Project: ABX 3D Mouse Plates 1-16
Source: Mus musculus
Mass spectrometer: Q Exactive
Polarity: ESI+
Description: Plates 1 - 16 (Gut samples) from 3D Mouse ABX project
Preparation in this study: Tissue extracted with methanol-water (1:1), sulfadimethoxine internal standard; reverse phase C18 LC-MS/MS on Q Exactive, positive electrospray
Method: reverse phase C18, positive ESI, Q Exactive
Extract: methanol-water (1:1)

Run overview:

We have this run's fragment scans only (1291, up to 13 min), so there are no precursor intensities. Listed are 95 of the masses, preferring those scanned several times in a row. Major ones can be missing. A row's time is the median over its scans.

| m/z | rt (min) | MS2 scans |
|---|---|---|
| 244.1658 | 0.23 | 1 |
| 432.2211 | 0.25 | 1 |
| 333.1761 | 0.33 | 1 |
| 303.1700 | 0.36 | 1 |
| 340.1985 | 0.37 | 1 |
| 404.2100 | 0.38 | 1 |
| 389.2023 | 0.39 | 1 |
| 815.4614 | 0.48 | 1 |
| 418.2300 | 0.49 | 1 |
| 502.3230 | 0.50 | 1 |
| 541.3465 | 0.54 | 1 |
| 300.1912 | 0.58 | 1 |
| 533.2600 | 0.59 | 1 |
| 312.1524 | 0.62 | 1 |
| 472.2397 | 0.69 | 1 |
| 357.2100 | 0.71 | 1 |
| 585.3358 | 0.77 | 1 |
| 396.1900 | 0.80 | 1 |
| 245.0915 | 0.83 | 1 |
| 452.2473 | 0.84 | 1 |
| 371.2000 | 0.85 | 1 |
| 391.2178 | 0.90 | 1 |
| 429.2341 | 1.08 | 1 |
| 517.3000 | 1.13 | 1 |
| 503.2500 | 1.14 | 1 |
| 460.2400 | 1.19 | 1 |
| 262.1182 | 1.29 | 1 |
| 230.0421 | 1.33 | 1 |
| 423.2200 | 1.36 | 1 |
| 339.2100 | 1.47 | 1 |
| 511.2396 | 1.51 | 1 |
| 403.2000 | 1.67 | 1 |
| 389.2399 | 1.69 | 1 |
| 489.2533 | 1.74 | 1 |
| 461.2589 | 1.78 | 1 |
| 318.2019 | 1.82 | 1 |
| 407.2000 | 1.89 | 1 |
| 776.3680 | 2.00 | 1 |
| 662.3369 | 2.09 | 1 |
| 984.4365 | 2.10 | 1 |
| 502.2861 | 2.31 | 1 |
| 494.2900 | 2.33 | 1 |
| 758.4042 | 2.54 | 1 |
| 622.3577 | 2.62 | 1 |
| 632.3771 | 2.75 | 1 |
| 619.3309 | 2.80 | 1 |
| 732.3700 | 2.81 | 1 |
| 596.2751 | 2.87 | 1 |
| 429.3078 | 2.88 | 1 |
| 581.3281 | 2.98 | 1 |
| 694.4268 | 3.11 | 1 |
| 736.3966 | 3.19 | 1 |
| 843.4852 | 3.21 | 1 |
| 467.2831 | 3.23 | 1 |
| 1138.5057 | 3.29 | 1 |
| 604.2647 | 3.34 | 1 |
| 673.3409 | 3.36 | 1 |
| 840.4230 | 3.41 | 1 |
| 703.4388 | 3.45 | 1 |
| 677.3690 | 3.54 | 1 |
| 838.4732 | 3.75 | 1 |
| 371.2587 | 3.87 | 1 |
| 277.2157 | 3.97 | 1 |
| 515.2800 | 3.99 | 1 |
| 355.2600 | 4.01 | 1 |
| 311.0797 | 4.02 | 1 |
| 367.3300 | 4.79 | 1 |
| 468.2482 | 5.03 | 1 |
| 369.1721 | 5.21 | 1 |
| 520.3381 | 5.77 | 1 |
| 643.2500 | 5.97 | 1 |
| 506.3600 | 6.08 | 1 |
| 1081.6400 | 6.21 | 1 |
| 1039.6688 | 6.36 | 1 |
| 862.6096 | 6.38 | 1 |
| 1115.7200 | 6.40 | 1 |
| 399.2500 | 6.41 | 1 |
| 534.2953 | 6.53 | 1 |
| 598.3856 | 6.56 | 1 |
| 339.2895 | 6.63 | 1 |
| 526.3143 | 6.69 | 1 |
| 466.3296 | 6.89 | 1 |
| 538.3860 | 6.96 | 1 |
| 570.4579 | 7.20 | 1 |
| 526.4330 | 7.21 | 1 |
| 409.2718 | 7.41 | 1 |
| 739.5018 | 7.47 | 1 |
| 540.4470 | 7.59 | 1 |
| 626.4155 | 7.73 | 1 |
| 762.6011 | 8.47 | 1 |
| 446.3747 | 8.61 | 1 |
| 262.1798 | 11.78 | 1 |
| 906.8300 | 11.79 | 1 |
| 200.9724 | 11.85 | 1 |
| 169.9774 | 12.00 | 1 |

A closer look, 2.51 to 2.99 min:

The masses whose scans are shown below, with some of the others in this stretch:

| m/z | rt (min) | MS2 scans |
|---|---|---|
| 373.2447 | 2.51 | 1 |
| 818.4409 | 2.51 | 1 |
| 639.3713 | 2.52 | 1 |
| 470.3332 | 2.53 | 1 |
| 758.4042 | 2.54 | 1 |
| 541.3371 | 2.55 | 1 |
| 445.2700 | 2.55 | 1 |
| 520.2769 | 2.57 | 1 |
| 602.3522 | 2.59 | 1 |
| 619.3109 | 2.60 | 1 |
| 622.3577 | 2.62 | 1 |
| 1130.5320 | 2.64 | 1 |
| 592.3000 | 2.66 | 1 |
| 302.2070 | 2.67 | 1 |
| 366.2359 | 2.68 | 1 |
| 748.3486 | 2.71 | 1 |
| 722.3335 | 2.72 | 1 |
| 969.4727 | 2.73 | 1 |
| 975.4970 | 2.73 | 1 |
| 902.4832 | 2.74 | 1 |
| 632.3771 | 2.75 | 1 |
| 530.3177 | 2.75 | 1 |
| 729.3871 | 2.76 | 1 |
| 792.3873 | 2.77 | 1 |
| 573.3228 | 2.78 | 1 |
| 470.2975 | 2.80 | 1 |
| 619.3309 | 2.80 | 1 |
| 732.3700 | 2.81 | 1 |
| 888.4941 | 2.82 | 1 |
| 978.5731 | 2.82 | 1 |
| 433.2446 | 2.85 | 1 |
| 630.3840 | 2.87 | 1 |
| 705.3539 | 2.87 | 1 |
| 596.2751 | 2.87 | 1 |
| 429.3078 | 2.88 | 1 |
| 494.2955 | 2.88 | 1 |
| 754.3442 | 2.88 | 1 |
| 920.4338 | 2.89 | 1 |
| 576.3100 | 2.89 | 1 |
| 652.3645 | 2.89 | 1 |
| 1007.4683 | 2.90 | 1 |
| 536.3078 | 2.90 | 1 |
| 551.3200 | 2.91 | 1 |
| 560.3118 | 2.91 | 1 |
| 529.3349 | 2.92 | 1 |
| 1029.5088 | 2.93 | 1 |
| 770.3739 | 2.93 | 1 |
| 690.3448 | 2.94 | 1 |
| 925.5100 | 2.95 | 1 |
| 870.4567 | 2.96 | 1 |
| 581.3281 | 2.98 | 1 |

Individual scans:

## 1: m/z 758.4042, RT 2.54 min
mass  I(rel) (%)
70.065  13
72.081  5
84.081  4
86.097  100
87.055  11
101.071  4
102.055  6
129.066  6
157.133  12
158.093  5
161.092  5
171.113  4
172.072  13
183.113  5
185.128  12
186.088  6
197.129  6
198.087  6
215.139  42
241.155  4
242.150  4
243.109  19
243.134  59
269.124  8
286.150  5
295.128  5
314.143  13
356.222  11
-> Tentative composition C32H56N9O12+.
Peak formulas, by exact mass:
70.065 = C4H8N+
72.081 = C4H10N+
86.097 = C5H12N+
87.055 = C3H7N2O+
102.055 = C4H8NO2+
129.066 = C5H9N2O2+
157.133 = C8H17N2O+
158.093 = C6H12N3O2+
161.092 = C6H13N2O3+
172.072 = C6H10N3O3+
183.113 = C9H15N2O2+
185.128 = C9H17N2O2+
186.088 = C7H12N3O3+
197.129 = C10H17N2O2+
198.087 = C8H12N3O3+
215.139 = C10H19N2O3+
243.109 = C9H15N4O4+
243.134 = C11H19N2O4+
269.124 = C11H17N4O4+
295.128 = C14H19N2O5+
356.222 = C22H30NO3+

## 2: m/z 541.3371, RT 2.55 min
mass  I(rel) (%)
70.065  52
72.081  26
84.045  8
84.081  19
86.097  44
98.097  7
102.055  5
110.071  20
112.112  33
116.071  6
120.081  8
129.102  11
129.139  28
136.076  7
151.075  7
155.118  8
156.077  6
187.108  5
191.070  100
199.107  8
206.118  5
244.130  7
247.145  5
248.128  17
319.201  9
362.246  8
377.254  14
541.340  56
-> C30H45N4O5+; most likely C30H44N4O5 as [M+H]+. No structure assigned.
Candidates for C30H44N4O5 [M+H]+, with the chance of each:
COc1ccc(C=CC(=O)NCCCNCCCCNCCCNC(=O)CCc2ccc(O)cc2)cc1OC (in silico) (6%)
COc1ccc(C=CC(=O)NCCCNCCCCN(CCCN)C(=O)CCc2ccc(O)cc2)cc1OC (in silico) (4%)
not listed (90%)
Peak formulas, by exact mass:
70.065 = C4H8N+
72.081 = C4H10N+
84.045 = C4H6NO+
84.081 = C5H10N+
86.097 = C5H12N+
98.097 = C6H12N+
102.055 = C4H8NO2+
110.071 = C5H8N3+
112.112 = C7H14N+
116.071 = C5H10NO2+
120.081 = C8H10N+
129.139 = C7H17N2+
136.076 = C8H10NO+
151.075 = C9H11O2+
155.118 = C8H15N2O+
156.077 = C6H10N3O2+
187.108 = C8H15N2O3+
191.070 = C11H11O3+
199.107 = C9H15N2O3+
206.118 = C12H16NO2+
244.130 = C10H18N3O4+
247.145 = C14H19N2O2+
248.128 = C14H18NO3+
319.201 = C18H27N2O3+
377.254 = C20H33N4O3+
541.340 = C30H45N4O5+ (precursor)

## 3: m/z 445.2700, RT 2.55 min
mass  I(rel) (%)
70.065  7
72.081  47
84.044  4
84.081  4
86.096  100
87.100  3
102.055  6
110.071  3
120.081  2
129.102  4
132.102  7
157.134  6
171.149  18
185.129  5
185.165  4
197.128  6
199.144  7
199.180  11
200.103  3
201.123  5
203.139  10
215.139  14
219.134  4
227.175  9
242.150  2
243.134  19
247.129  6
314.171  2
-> Low-mass fragments fit 171.149 C9H19N2O+, 157.134 C8H17N2O+, 132.102 C6H14NO2+, 102.055 C4H8NO2+, 86.096 C5H12N+, 72.081 C4H10N+, 70.065 C4H8N+. Possible markers: 86.096 (leucine or isoleucine immonium). Tentative formulas, best first: C25H37N2O5+, score 0.49.

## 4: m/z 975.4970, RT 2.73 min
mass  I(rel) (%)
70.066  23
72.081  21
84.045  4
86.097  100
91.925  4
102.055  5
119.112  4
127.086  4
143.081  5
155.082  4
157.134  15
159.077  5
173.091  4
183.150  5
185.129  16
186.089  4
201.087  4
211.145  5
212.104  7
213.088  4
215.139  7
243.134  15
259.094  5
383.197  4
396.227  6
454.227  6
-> Tentative composition C53H67N8O10+.
Peak formulas, by exact mass:
70.066 = C4H8N+
72.081 = C4H10N+
84.045 = C4H6NO+
86.097 = C5H12N+
102.055 = C4H8NO2+
127.086 = C6H11N2O+
143.081 = C6H11N2O2+
155.082 = C7H11N2O2+
157.134 = C8H17N2O+
159.077 = C6H11N2O3+
173.091 = C7H13N2O3+
183.150 = C10H19N2O+
185.129 = C9H17N2O2+
201.087 = C8H13N2O4+
211.145 = C11H19N2O2+
212.104 = C9H14N3O3+
213.088 = C10H9N6+
215.139 = C10H19N2O3+
243.134 = C11H19N2O4+
259.094 = C11H11N6O2+

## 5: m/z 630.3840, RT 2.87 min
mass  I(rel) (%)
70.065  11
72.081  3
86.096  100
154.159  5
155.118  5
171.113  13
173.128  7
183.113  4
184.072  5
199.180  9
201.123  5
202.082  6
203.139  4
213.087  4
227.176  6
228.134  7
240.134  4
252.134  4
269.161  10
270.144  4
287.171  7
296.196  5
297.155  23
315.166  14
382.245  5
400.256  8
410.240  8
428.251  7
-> C28H52N7O9+; most likely C28H51N7O9 as [M+H]+. No structure assigned. This scan alone may not settle the call.
Peak formulas, by exact mass:
70.065 = C4H8N+
86.096 = C5H12N+
154.159 = C10H20N+
155.118 = C8H15N2O+
171.113 = C8H15N2O2+
173.128 = C8H17N2O2+
184.072 = C7H10N3O3+
199.180 = C11H23N2O+
201.123 = C9H17N2O3+
202.082 = C7H12N3O4+
203.139 = C9H19N2O3+
213.087 = C9H13N2O4+
227.176 = C12H23N2O2+
228.134 = C10H18N3O3+
240.134 = C11H18N3O3+
252.134 = C12H18N3O3+
287.171 = C12H23N4O4+
296.196 = C15H26N3O3+
428.251 = C19H34N5O6+

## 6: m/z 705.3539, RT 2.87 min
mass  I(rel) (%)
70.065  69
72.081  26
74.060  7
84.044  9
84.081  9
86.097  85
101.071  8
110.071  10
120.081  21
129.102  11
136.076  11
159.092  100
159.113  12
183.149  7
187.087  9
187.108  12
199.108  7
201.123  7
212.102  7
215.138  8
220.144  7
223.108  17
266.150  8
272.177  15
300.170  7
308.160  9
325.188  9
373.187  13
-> Low-mass fragments fit 159.113 C7H15N2O2+, 159.092 C10H11N2+, 136.076 C8H10NO+, 120.081 C8H10N+, 110.071 C5H8N3+, 101.071 C4H9N2O+, 86.097 C5H12N+, 84.081 C5H10N+, 84.044 C4H6NO+, 74.060 C3H8NO+, 72.081 C4H10N+, 70.065 C4H8N+. Possible markers: 159.092 (tryptophan immonium), 120.081 (phenylalanine immonium), 86.097 (leucine or isoleucine immonium).

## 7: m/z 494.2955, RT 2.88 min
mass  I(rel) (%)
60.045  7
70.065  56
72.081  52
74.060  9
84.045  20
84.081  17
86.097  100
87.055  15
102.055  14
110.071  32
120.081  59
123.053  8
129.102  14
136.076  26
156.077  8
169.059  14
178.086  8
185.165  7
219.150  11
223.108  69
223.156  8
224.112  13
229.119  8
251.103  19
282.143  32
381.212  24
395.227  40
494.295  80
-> Low-mass fragments fit 136.076 C8H10NO+, 120.081 C8H10N+, 110.071 C5H8N3+, 102.055 C4H8NO2+, 87.055 C3H7N2O+, 86.097 C5H12N+, 84.081 C5H10N+, 84.045 C4H6NO+, 74.060 C3H8NO+, 72.081 C4H10N+, 70.065 C4H8N+, 60.045 C2H6NO+. Possible markers: 136.076 (tyrosine immonium), 120.081 (phenylalanine immonium), 110.071 (histidine immonium).

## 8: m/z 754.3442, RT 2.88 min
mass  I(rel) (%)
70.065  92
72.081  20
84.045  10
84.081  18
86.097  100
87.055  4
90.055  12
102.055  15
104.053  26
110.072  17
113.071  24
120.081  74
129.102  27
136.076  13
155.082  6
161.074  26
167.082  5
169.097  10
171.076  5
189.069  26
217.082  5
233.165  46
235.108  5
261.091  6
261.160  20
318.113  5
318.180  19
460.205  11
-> C33H52N7O11S+; most likely C33H51N7O11S as [M+H]+. No structure assigned. Class: Polypeptides.
Peak formulas, by exact mass:
70.065 = C4H8N+
72.081 = C4H10N+
84.045 = C4H6NO+
84.081 = C5H10N+
86.097 = C5H12N+
87.055 = C3H7N2O+
90.055 = C3H8NO2+
102.055 = C4H8NO2+
104.053 = C4H10NS+
110.072 = C5H8N3+
113.071 = C5H9N2O+
120.081 = C8H10N+
136.076 = C8H10NO+
155.082 = C7H11N2O2+
161.074 = C6H13N2OS+
167.082 = C8H11N2O2+
169.097 = C8H13N2O2+
171.076 = C7H11N2O3+
217.082 = C8H13N2O5+
233.165 = C14H21N2O+
235.108 = C12H15N2O3+
261.160 = C15H21N2O2+
460.205 = C18H30N5O9+

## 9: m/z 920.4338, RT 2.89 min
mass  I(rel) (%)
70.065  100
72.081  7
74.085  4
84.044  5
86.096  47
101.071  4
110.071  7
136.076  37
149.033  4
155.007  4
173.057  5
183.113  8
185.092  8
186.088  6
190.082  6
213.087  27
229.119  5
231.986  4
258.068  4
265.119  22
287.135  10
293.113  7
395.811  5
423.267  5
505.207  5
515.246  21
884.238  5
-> C41H62N9O15+; most likely C41H61N9O15 as [M+H]+. No structure assigned. Class: Polypeptides.
Peak formulas, by exact mass:
70.065 = C4H8N+
72.081 = C4H10N+
84.044 = C4H6NO+
86.096 = C5H12N+
101.071 = C4H9N2O+
110.071 = C5H8N3+
136.076 = C8H10NO+
183.113 = C9H15N2O2+
185.092 = C8H13N2O3+
186.088 = C7H12N3O3+
190.082 = C6H12N3O4+
213.087 = C9H13N2O4+
229.119 = C10H17N2O4+
293.113 = C14H17N2O5+

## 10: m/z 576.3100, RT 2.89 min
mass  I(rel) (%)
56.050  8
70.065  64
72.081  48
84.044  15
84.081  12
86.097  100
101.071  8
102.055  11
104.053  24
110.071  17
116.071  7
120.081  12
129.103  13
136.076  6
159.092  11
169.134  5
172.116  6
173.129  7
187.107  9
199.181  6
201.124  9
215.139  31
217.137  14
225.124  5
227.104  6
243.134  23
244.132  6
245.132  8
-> Low-mass fragments fit 173.129 C8H17N2O2+, 169.134 C9H17N2O+, 159.092 C10H11N2+, 136.076 C8H10NO+, 120.081 C8H10N+, 116.071 C5H10NO2+, 110.071 C5H8N3+, 102.055 C4H8NO2+, 101.071 C4H9N2O+, 86.097 C5H12N+, 84.081 C5H10N+, 84.044 C4H6NO+, 72.081 C4H10N+, 70.065 C4H8N+, 56.050 C3H6N+. Possible markers: 110.071 (histidine immonium), 86.097 (leucine or isoleucine immonium), 84.044 (glutamate or glutamine fragment). Tentative formulas, best first: C30H46N3O6S+, score 0.47.

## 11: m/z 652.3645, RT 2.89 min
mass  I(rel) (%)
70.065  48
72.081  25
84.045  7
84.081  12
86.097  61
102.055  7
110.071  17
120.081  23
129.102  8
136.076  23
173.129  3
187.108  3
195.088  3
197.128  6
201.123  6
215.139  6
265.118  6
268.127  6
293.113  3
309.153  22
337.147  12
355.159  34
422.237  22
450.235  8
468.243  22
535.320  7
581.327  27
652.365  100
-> Comes out with scan 5, and the two masses fit one molecule, C28H51N7O9, as [M+H]+ there and [M+Na]+ here. From this scan alone: Low-mass fragments fit 173.129 C8H17N2O2+, 136.076 C8H10NO+, 120.081 C8H10N+, 110.071 C5H8N3+, 102.055 C4H8NO2+, 86.097 C5H12N+, 84.081 C5H10N+, 84.045 C4H6NO+, 72.081 C4H10N+, 70.065 C4H8N+. Possible markers: 136.076 (tyrosine immonium), 120.081 (phenylalanine immonium), 110.071 (histidine immonium).

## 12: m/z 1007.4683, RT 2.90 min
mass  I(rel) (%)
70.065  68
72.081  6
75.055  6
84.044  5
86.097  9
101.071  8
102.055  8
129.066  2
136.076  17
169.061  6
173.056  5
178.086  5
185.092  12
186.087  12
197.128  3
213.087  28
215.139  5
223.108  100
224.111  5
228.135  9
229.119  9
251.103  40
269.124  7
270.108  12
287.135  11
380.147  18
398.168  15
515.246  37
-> Tentative composition C44H67N10O17+. Class: Polypeptides.
Peak formulas, by exact mass:
70.065 = C4H8N+
72.081 = C4H10N+
75.055 = C2H7N2O+
84.044 = C4H6NO+
86.097 = C5H12N+
101.071 = C4H9N2O+
102.055 = C4H8NO2+
136.076 = C8H10NO+
169.061 = C7H9N2O3+
173.056 = C6H9N2O4+
178.086 = C10H12NO2+
185.092 = C8H13N2O3+
186.087 = C7H12N3O3+
213.087 = C9H13N2O4+
215.139 = C10H19N2O3+
223.108 = C11H15N2O3+
228.135 = C10H18N3O3+
229.119 = C10H17N2O4+
251.103 = C12H15N2O4+
270.108 = C11H16N3O5+
287.135 = C11H19N4O5+

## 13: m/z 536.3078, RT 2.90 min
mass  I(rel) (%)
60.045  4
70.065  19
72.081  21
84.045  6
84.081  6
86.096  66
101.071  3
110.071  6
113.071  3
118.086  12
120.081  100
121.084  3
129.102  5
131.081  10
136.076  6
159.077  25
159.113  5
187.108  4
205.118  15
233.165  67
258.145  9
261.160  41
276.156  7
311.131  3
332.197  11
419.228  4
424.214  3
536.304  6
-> C26H42N5O7+; most likely C26H41N5O7 as [M+H]+. No structure assigned. Class: Carboxylic acids and derivatives.
Peak formulas, by exact mass:
70.065 = C4H8N+
72.081 = C4H10N+
84.045 = C4H6NO+
84.081 = C5H10N+
86.096 = C5H12N+
110.071 = C5H8N3+
118.086 = C5H12NO2+
120.081 = C8H10N+
131.081 = C5H11N2O2+
136.076 = C8H10NO+
159.077 = C6H11N2O3+
159.113 = C7H15N2O2+
187.108 = C8H15N2O3+
205.118 = C8H17N2O4+
233.165 = C14H21N2O+
258.145 = C11H20N3O4+
261.160 = C15H21N2O2+
276.156 = C11H22N3O5+
332.197 = C18H26N3O3+
536.304 = C26H42N5O7+ (precursor)

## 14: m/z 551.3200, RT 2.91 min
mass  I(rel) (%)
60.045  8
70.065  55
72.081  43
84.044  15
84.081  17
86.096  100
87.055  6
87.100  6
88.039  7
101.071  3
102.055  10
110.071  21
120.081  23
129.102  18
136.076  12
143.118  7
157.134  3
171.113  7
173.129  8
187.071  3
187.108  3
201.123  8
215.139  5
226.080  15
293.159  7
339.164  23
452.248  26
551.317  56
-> Low-mass fragments fit 173.129 C8H17N2O2+, 171.113 C8H15N2O2+, 143.118 C7H15N2O+, 136.076 C8H10NO+, 120.081 C8H10N+, 110.071 C5H8N3+, 102.055 C4H8NO2+, 88.039 C3H6NO2+, 87.055 C3H7N2O+, 86.096 C5H12N+, 84.081 C5H10N+, 84.044 C4H6NO+, 72.081 C4H10N+, 70.065 C4H8N+, 60.045 C2H6NO+. Possible markers: 120.081 (phenylalanine immonium), 110.071 (histidine immonium), 86.096 (leucine or isoleucine immonium).

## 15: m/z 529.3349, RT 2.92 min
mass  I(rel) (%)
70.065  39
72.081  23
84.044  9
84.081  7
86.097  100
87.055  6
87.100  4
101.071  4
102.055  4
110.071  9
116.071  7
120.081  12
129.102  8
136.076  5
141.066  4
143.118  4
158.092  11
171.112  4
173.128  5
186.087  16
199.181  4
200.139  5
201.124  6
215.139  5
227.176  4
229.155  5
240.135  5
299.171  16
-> C24H45N6O7+; most likely C24H44N6O7 as [M+H]+. No structure assigned. Class: Carboxylic acids and derivatives. This scan alone may not settle the call.
Peak formulas, by exact mass:
70.065 = C4H8N+
72.081 = C4H10N+
84.044 = C4H6NO+
84.081 = C5H10N+
86.097 = C5H12N+
87.055 = C3H7N2O+
101.071 = C4H9N2O+
102.055 = C4H8NO2+
110.071 = C5H8N3+
116.071 = C5H10NO2+
120.081 = C8H10N+
136.076 = C8H10NO+
141.066 = C6H9N2O2+
143.118 = C7H15N2O+
158.092 = C6H12N3O2+
171.112 = C8H15N2O2+
173.128 = C8H17N2O2+
186.087 = C7H12N3O3+
199.181 = C11H23N2O+
200.139 = C9H18N3O2+
201.124 = C9H17N2O3+
215.139 = C10H19N2O3+
227.176 = C12H23N2O2+
229.155 = C11H21N2O3+
240.135 = C11H18N3O3+
299.171 = C13H23N4O4+

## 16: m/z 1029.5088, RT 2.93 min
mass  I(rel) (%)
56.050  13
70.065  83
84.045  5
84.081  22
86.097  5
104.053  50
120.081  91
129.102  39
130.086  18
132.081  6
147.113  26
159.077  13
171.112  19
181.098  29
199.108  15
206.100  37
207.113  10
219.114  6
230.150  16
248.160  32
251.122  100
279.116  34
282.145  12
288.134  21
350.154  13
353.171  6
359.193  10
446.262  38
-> Tentative composition C48H73N10O13S+.
Candidates for C48H72N10O13S [M+H]+, with the chance of each:
CSCCC(N)C(=O)NC(Cc1ccccc1)C(=O)NC(C)C(=O)NC(CO)C(=O)NC(Cc1ccccc1)C(=O)N1CCCC1C(=O)NC(C(=O)NC(C(=O)NC(CCCCN)C(=O)O)C(C)O)C(C)O (in silico) (12%)
not listed (88%)
Peak formulas, by exact mass:
56.050 = C3H6N+
70.065 = C4H8N+
84.045 = C4H6NO+
84.081 = C5H10N+
86.097 = C5H12N+
104.053 = C4H10NS+
120.081 = C8H10N+
130.086 = C6H12NO2+
132.081 = C9H10N+
147.113 = C6H15N2O2+
159.077 = C6H11N2O3+
171.112 = C8H15N2O2+
230.150 = C10H20N3O3+
248.160 = C10H22N3O4+

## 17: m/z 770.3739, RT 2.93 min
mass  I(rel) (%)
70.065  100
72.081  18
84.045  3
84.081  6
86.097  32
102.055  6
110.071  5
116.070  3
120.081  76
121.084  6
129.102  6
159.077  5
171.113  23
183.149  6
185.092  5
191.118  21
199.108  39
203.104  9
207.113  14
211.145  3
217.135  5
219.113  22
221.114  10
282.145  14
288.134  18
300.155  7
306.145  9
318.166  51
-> Tentative composition C37H52N7O11+. Class: Carboxylic acids and derivatives.
Peak formulas, by exact mass:
70.065 = C4H8N+
72.081 = C4H10N+
84.081 = C5H10N+
86.097 = C5H12N+
102.055 = C4H8NO2+
110.071 = C5H8N3+
120.081 = C8H10N+
159.077 = C6H11N2O3+
171.113 = C8H15N2O2+
183.149 = C10H19N2O+
185.092 = C8H13N2O3+
191.118 = C11H15N2O+
199.108 = C9H15N2O3+
207.113 = C11H15N2O2+
219.113 = C12H15N2O2+
221.114 = C8H17N2O5+
288.134 = C15H18N3O3+
300.155 = C13H22N3O5+
318.166 = C13H24N3O6+

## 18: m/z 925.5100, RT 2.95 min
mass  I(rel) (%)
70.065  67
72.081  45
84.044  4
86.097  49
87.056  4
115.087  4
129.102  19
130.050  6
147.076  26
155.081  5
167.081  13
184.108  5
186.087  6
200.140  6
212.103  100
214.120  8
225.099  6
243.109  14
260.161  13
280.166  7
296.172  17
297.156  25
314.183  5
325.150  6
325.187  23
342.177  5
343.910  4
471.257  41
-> Tentative composition C40H77N8O12S2+. Another ion of the same compound would help confirm this.
Peak formulas, by exact mass:
70.065 = C4H8N+
72.081 = C4H10N+
84.044 = C4H6NO+
86.097 = C5H12N+
115.087 = C5H11N2O+
130.050 = C5H8NO3+
147.076 = C5H11N2O3+
155.081 = C7H11N2O2+
167.081 = C8H11N2O2+
184.108 = C8H14N3O2+
186.087 = C7H12N3O3+
200.140 = C9H18N3O2+
212.103 = C9H14N3O3+
214.120 = C9H16N3O3+
243.109 = C9H15N4O4+
260.161 = C11H22N3O4+
280.166 = C14H22N3O3+
314.183 = C13H24N5O4+

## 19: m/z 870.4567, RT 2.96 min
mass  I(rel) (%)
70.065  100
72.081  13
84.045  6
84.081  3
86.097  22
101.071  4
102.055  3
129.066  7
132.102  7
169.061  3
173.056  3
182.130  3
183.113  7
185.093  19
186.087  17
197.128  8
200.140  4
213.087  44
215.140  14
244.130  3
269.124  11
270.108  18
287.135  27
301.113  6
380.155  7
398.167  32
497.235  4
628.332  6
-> C38H64N9O14+; most likely C38H63N9O14 as [M+H]+. No structure assigned. Class: Polypeptides.
Peak formulas, by exact mass:
70.065 = C4H8N+
72.081 = C4H10N+
84.045 = C4H6NO+
86.097 = C5H12N+
129.066 = C5H9N2O2+
132.102 = C6H14NO2+
183.113 = C9H15N2O2+
185.093 = C8H13N2O3+
186.087 = C7H12N3O3+
197.128 = C10H17N2O2+
213.087 = C9H13N2O4+
215.140 = C10H19N2O3+
270.108 = C11H16N3O5+

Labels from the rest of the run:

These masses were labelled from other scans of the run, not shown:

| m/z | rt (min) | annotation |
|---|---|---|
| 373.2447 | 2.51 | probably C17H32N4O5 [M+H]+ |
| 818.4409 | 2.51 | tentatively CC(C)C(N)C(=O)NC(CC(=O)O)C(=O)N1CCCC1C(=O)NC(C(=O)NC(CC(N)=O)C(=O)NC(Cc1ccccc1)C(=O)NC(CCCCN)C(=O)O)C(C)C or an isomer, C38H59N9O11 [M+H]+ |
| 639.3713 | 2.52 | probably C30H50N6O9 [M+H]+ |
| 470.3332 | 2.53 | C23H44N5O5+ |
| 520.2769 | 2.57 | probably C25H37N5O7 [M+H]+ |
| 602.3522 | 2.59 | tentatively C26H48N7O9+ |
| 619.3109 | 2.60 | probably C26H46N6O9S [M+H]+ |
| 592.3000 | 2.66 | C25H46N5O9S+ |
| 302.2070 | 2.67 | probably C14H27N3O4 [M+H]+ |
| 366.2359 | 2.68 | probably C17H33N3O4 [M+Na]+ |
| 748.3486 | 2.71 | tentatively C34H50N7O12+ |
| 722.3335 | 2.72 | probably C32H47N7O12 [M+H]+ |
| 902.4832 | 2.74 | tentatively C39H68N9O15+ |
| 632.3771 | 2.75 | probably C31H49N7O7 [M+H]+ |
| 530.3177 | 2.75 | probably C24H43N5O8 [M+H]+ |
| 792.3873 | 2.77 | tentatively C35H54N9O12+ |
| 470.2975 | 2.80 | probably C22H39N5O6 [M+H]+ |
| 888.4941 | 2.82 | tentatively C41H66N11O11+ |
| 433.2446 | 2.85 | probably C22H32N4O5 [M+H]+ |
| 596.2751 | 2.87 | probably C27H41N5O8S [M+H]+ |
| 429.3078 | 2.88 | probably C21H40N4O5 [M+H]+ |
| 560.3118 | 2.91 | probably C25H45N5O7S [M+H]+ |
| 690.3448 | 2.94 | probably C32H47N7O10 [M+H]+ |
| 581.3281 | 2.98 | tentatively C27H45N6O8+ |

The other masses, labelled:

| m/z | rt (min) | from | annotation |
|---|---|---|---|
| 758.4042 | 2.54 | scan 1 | tentatively C32H56N9O12+ |
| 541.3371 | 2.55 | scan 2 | probably C30H44N4O5 [M+H]+ |
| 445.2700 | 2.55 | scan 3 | not assigned |
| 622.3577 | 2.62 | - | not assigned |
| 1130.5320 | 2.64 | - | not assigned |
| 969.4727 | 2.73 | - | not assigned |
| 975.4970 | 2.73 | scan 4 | tentatively C53H67N8O10+ |
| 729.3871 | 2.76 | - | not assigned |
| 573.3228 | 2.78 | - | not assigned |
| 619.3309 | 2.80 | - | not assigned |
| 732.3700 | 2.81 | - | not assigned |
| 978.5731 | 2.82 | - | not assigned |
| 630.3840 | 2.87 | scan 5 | probably C28H51N7O9 [M+H]+ |
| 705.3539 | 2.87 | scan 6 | not assigned |
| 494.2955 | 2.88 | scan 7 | not assigned |
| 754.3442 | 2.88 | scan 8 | probably C33H51N7O11S [M+H]+ |
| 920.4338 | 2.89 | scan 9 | probably C41H61N9O15 [M+H]+ |
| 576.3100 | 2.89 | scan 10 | not assigned |
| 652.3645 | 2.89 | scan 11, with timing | probably [M+Na]+ of the molecule that gives 630.3840 (C28H51N7O9) |
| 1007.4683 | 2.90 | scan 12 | tentatively C44H67N10O17+ |
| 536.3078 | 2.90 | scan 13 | probably C26H41N5O7 [M+H]+ |
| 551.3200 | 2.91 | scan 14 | not assigned |
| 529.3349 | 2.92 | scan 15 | probably C24H44N6O7 [M+H]+ |
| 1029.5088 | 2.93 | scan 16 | tentatively C48H73N10O13S+ |
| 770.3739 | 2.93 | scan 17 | tentatively C37H52N7O11+ |
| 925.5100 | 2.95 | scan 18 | tentatively C40H77N8O12S2+ |
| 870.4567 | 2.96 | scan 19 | probably C38H63N9O14 [M+H]+ |

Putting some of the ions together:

- At 2.87 min, 2 masses probably come from one molecule, C28H51N7O9: 630.3840 [M+H]+ and 652.3645 [M+Na]+.